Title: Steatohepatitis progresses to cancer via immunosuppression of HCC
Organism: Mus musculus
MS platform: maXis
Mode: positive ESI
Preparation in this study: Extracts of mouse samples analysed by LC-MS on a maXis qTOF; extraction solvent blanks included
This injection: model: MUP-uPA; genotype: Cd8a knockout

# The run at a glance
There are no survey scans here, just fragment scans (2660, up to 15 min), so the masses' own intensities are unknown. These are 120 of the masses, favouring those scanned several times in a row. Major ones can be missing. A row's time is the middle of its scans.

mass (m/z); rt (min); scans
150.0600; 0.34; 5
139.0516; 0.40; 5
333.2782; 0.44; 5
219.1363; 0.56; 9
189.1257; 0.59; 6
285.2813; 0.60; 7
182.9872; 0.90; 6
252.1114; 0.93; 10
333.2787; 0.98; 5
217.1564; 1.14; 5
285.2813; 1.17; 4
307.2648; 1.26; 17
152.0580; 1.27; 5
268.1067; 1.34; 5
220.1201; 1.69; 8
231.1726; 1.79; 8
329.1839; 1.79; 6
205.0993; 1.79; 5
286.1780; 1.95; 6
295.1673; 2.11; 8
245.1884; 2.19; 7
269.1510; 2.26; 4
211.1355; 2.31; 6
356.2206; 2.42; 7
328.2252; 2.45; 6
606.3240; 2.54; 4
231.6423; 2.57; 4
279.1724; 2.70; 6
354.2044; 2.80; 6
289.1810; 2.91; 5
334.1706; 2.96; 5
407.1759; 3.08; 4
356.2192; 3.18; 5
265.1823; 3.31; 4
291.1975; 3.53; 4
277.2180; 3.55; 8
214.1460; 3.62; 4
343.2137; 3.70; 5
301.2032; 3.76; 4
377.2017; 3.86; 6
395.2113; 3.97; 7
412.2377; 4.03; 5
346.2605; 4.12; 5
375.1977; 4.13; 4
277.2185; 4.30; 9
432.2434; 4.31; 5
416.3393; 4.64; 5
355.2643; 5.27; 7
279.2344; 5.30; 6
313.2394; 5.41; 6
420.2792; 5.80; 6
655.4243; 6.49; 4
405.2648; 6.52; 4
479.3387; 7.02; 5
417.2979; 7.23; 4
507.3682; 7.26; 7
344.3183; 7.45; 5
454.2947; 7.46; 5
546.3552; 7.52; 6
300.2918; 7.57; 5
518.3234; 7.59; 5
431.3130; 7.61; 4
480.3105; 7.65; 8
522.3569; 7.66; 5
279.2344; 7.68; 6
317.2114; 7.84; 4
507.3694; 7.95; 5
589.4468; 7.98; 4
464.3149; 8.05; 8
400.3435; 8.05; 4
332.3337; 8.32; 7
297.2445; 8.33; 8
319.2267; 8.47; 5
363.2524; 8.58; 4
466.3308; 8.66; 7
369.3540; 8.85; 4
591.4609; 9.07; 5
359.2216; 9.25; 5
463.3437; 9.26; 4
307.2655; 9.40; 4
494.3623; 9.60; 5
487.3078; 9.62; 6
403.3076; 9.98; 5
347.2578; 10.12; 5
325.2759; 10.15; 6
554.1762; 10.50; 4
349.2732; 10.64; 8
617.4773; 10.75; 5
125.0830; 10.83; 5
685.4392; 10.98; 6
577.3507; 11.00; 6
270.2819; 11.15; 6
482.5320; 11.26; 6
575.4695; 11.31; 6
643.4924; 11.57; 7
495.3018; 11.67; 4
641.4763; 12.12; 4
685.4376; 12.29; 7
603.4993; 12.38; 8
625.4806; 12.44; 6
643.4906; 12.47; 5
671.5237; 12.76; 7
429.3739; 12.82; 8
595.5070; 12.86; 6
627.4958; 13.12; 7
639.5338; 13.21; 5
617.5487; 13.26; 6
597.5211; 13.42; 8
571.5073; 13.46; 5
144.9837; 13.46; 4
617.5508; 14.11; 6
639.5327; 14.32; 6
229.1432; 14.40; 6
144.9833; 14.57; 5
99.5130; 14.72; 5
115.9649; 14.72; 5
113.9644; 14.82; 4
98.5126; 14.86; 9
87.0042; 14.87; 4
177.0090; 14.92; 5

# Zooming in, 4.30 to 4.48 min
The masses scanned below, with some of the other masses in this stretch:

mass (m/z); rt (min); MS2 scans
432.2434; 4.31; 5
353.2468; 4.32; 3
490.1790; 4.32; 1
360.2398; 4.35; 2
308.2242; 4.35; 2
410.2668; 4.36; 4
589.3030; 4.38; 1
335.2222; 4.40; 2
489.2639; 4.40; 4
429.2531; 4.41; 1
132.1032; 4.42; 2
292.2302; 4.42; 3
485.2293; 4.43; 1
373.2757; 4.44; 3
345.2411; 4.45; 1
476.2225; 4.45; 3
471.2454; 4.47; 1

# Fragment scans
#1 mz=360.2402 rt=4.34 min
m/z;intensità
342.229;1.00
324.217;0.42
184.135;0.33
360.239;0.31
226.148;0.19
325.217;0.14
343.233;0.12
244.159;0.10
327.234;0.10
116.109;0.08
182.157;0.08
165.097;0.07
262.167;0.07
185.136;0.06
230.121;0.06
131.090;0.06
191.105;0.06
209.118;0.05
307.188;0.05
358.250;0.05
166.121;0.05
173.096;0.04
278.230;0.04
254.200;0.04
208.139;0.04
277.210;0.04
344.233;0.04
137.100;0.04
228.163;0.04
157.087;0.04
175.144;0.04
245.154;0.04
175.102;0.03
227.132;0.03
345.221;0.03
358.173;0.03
Neutral losses: H2O to 342.229, 2 H2O to 324.217. Fragments with one fitting formula: 116.109 C6H14NO+. No confident formula. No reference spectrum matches.

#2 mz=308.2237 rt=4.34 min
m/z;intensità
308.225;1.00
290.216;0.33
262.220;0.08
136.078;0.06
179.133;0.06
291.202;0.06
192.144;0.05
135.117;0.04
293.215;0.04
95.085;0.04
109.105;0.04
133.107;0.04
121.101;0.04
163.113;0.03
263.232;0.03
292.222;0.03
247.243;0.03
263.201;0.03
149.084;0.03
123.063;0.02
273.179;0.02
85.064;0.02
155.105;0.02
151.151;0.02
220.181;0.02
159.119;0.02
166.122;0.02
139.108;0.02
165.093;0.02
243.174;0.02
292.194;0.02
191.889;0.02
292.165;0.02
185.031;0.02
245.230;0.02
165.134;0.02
Tentative composition C18H30NO3+.

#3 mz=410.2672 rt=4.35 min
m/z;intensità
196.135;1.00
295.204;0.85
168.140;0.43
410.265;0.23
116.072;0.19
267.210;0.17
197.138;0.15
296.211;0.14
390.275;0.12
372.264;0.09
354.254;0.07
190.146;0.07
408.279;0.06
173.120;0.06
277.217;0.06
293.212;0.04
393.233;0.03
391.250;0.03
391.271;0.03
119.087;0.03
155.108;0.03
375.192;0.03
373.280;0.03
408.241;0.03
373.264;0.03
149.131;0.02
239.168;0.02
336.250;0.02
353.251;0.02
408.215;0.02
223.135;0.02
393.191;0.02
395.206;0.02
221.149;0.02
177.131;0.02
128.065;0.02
Ion C21H36N3O5+, likely [M+H]+ of C21H35N3O5; structure open. Class: Carboxylic acids and derivatives.
Annotated peaks: 116.072 = C5H10NO2+; 168.140 = C10H18NO+; 267.210 = C20H27+; 277.217 = C18H29O2+ (C3H7N3O3 lost); 293.212 = C18H29O3+ (C3H7N3O2 lost); 296.211 = C19H26N3+; 410.265 = precursor

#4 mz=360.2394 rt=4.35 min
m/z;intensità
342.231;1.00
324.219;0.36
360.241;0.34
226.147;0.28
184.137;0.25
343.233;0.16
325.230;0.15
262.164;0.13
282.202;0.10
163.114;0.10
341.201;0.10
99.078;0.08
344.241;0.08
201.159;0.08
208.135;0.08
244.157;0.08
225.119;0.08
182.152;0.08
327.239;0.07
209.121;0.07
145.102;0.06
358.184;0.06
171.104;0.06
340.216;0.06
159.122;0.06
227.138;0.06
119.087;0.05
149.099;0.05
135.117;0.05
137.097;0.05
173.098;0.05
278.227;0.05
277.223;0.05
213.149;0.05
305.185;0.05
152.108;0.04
Tentative composition C18H34NO6+. This spectrum alone may not be enough to confirm it.

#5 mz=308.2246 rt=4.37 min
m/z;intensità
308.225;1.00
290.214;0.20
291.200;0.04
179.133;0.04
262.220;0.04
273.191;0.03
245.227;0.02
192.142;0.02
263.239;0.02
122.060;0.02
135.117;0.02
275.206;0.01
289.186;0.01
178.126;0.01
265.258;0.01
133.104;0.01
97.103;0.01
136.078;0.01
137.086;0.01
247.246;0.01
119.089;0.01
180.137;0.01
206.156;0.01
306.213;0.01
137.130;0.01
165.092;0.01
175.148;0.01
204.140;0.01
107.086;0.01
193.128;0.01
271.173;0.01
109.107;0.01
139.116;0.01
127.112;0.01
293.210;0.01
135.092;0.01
Ion formula C18H30NO3+; adduct and structure open. This scan alone may not settle the call.

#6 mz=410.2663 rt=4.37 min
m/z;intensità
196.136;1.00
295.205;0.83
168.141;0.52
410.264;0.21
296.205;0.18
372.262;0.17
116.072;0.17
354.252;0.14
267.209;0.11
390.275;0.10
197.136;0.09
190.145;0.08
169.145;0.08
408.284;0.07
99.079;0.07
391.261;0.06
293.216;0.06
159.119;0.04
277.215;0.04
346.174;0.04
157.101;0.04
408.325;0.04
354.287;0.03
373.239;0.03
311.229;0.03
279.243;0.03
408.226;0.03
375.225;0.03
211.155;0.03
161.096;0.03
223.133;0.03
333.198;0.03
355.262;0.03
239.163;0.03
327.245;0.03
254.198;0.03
Ion C21H36N3O5+, likely [M+H]+ of C21H35N3O5; structure open.

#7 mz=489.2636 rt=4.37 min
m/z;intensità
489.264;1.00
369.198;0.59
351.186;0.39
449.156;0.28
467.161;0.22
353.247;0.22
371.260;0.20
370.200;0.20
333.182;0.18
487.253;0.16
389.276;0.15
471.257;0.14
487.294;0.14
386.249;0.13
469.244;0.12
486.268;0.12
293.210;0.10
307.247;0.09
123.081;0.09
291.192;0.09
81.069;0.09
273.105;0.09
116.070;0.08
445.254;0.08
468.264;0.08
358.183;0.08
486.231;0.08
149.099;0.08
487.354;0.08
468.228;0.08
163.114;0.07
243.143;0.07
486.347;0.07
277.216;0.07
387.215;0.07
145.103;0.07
Tentative composition C29H38NaO5+. Another ion of the same compound would help confirm this. Much of the strong signal is not assigned to this ion.

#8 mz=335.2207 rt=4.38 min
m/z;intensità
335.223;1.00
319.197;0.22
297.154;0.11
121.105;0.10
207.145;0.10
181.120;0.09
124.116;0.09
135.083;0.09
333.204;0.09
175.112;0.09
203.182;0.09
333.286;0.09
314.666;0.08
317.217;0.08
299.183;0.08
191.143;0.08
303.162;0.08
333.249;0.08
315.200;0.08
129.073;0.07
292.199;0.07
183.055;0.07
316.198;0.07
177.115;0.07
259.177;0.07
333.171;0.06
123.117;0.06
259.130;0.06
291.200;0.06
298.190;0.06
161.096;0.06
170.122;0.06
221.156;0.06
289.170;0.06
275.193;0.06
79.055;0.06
Ion formula C20H31O4+; adduct and structure open. This scan alone may not settle the call.

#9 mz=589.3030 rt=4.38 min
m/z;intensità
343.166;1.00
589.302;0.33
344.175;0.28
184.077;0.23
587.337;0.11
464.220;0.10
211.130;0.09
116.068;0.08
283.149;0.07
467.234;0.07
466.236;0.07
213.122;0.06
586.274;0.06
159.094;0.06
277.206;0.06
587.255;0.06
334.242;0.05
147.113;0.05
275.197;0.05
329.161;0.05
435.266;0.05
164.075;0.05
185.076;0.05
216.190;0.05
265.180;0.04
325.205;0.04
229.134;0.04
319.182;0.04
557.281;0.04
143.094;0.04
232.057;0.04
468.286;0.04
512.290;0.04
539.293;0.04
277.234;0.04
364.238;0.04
[M+H]+ of C33H40N4O6; best candidate, uncertain: C=CC1=C(C)C(CC2=NC(=Cc3[nH]c(CC4NC(=O)C(C)=C4CC)c(C)c3CCC(=O)O)C(CCC(=O)O)=C2C)NC1=O. Class: Tetrapyrroles and derivatives.
Annotated peaks: 147.113 = C6H15N2O2+; 184.077 = C12H10NO+; 185.076 = C4H13N2O6+; 211.130 = C7H19N2O5+; 213.122 = C10H17N2O3+; 229.134 = C14H17N2O+; 265.180 = C16H25O3+; 283.149 = C22H19+; 329.161 = C17H21N4O3+; 344.175 = C22H22N3O+; 467.234 = C30H31N2O3+ (C3H10N2O3 lost); 589.302 = precursor
Possible structures for C33H40N4O6 [M+H]+ (probability): C=CC1=C(C)C(CC2=NC(=Cc3[nH]c(CC4NC(=O)C(C)=C4CC)c(C)c3CCC(=O)O)C(CCC(=O)O)=C2C)NC1=O, p=65%; not listed, p=35%

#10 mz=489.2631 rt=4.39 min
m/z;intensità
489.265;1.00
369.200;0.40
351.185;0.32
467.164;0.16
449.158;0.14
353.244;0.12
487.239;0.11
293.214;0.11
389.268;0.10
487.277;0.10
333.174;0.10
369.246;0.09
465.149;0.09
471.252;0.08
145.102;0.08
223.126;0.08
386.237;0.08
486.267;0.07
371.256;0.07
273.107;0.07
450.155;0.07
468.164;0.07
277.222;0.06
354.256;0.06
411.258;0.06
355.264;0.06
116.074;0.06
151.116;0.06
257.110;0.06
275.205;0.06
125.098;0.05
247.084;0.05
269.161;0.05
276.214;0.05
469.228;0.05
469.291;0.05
Tentative composition C29H38NaO5+. Another ion of the same compound would help confirm this.

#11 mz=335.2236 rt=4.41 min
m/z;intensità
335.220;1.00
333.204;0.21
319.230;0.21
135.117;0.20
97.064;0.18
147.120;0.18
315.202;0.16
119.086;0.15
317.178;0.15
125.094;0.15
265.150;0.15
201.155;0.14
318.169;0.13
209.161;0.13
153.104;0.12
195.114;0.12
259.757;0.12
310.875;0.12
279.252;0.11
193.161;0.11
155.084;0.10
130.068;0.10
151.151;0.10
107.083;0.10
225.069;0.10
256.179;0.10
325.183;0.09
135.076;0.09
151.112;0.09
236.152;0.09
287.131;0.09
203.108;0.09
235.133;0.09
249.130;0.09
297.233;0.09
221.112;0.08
Ion formula C20H31O4+; adduct and structure open. This scan alone may not settle the call.

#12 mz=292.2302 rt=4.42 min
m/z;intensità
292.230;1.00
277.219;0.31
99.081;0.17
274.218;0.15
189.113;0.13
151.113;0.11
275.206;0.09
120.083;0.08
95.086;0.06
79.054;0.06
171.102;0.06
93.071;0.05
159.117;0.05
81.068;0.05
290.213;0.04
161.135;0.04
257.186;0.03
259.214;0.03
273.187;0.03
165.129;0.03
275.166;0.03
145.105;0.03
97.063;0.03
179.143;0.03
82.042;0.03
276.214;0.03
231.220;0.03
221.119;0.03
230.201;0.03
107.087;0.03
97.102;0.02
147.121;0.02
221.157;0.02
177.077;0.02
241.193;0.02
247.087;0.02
Tentative composition C18H30NO2+. This scan alone may not settle the call.
Annotated peaks: 79.054 = C6H7+; 81.068 = C6H9+; 93.071 = C7H9+ (C11H21NO2 lost); 95.086 = C7H11+ (C11H19NO2 lost); 97.102 = C7H13+ (C11H17NO2 lost); 99.081 = C6H11O+ (C12H19NO lost); 107.087 = C8H11+ (C10H19NO2 lost); 151.113 = C10H15O+ (C8H15NO lost); 159.117 = C12H15+ (C6H15NO2 lost); 179.143 = C12H19O+ (C6H11NO lost); 274.218 = C18H28NO+ (H2O lost); 292.230 = precursor
Possible structures for C18H26O2 [M+NH4]+ (probability): Nandrolone, CC12CCC3C4CCC(=O)C=C4CCC3C1CCC2O, p=19%; not listed, p=81%

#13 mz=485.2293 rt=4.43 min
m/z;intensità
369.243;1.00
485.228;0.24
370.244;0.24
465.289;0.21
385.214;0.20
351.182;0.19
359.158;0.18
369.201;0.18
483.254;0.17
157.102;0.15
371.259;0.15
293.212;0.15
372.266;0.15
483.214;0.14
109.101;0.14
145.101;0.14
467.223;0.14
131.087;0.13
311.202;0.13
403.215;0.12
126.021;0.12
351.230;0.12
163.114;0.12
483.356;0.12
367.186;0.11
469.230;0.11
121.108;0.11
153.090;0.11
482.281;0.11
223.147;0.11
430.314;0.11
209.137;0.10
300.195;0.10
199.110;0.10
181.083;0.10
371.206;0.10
Tentative composition C26H38NaO5S+. Another ion of the same compound would help confirm this.
Annotated peaks: 109.101 = C8H13+; 131.087 = C10H11+; 145.101 = C11H13+; 153.090 = C9H13O2+; 157.102 = C12H13+; 163.114 = C8H19OS+; 181.083 = C8H14NaO3+; 367.186 = C21H28NaO4+ (C5H10OS lost); 369.201 = C21H30NaO4+ (C5H8OS lost); 371.206 = C23H31O2S+ (C3H7NaO3 lost); 467.223 = C26H36NaO4S+ (H2O lost); 485.228 = precursor

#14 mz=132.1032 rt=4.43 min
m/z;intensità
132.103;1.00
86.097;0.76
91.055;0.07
Ion C6H14NO2+, likely [M+H]+ of C6H13NO2; structure open. Class: Carboxylic acids and derivatives.
Annotated peaks: 86.097 = C5H12N+ (CH2O2 lost); 132.103 = precursor

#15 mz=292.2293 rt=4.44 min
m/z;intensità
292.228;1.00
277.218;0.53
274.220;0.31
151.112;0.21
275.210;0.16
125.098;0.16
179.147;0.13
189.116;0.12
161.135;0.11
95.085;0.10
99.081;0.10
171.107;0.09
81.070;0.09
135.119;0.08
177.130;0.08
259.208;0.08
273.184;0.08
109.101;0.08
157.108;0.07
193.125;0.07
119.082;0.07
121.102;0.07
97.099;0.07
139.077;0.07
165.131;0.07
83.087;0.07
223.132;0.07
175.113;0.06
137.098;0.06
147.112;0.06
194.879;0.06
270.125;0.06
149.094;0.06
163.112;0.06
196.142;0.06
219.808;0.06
Tentative composition C18H30NO2+. This scan alone may not settle the call.

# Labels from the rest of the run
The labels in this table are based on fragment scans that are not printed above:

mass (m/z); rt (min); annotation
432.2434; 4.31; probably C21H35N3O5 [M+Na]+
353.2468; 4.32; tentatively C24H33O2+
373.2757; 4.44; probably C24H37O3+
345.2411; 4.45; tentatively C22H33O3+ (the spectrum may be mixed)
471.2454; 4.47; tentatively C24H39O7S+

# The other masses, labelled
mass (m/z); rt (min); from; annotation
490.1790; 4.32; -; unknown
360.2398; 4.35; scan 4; tentatively C18H34NO6+
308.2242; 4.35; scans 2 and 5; tentatively C18H30NO3+
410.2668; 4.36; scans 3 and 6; probably C21H35N3O5 [M+H]+
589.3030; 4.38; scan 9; tentatively C=CC1=C(C)C(CC2=NC(=Cc3[nH]c(CC4NC(=O)C(C)=C4CC)c(C)c3CCC(=O)O)C(CCC(=O)O)=C2C)NC1=O, C33H40N4O6 [M+H]+
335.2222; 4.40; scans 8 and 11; probably C20H31O4+
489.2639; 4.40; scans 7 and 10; tentatively C29H38NaO5+ (the spectrum may be mixed)
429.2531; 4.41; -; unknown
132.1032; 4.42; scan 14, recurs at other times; probably C6H13NO2 [M+H]+ (perhaps background, or a peak's tail)
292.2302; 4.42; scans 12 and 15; tentatively C18H30NO2+
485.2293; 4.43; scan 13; tentatively C26H38NaO5S+
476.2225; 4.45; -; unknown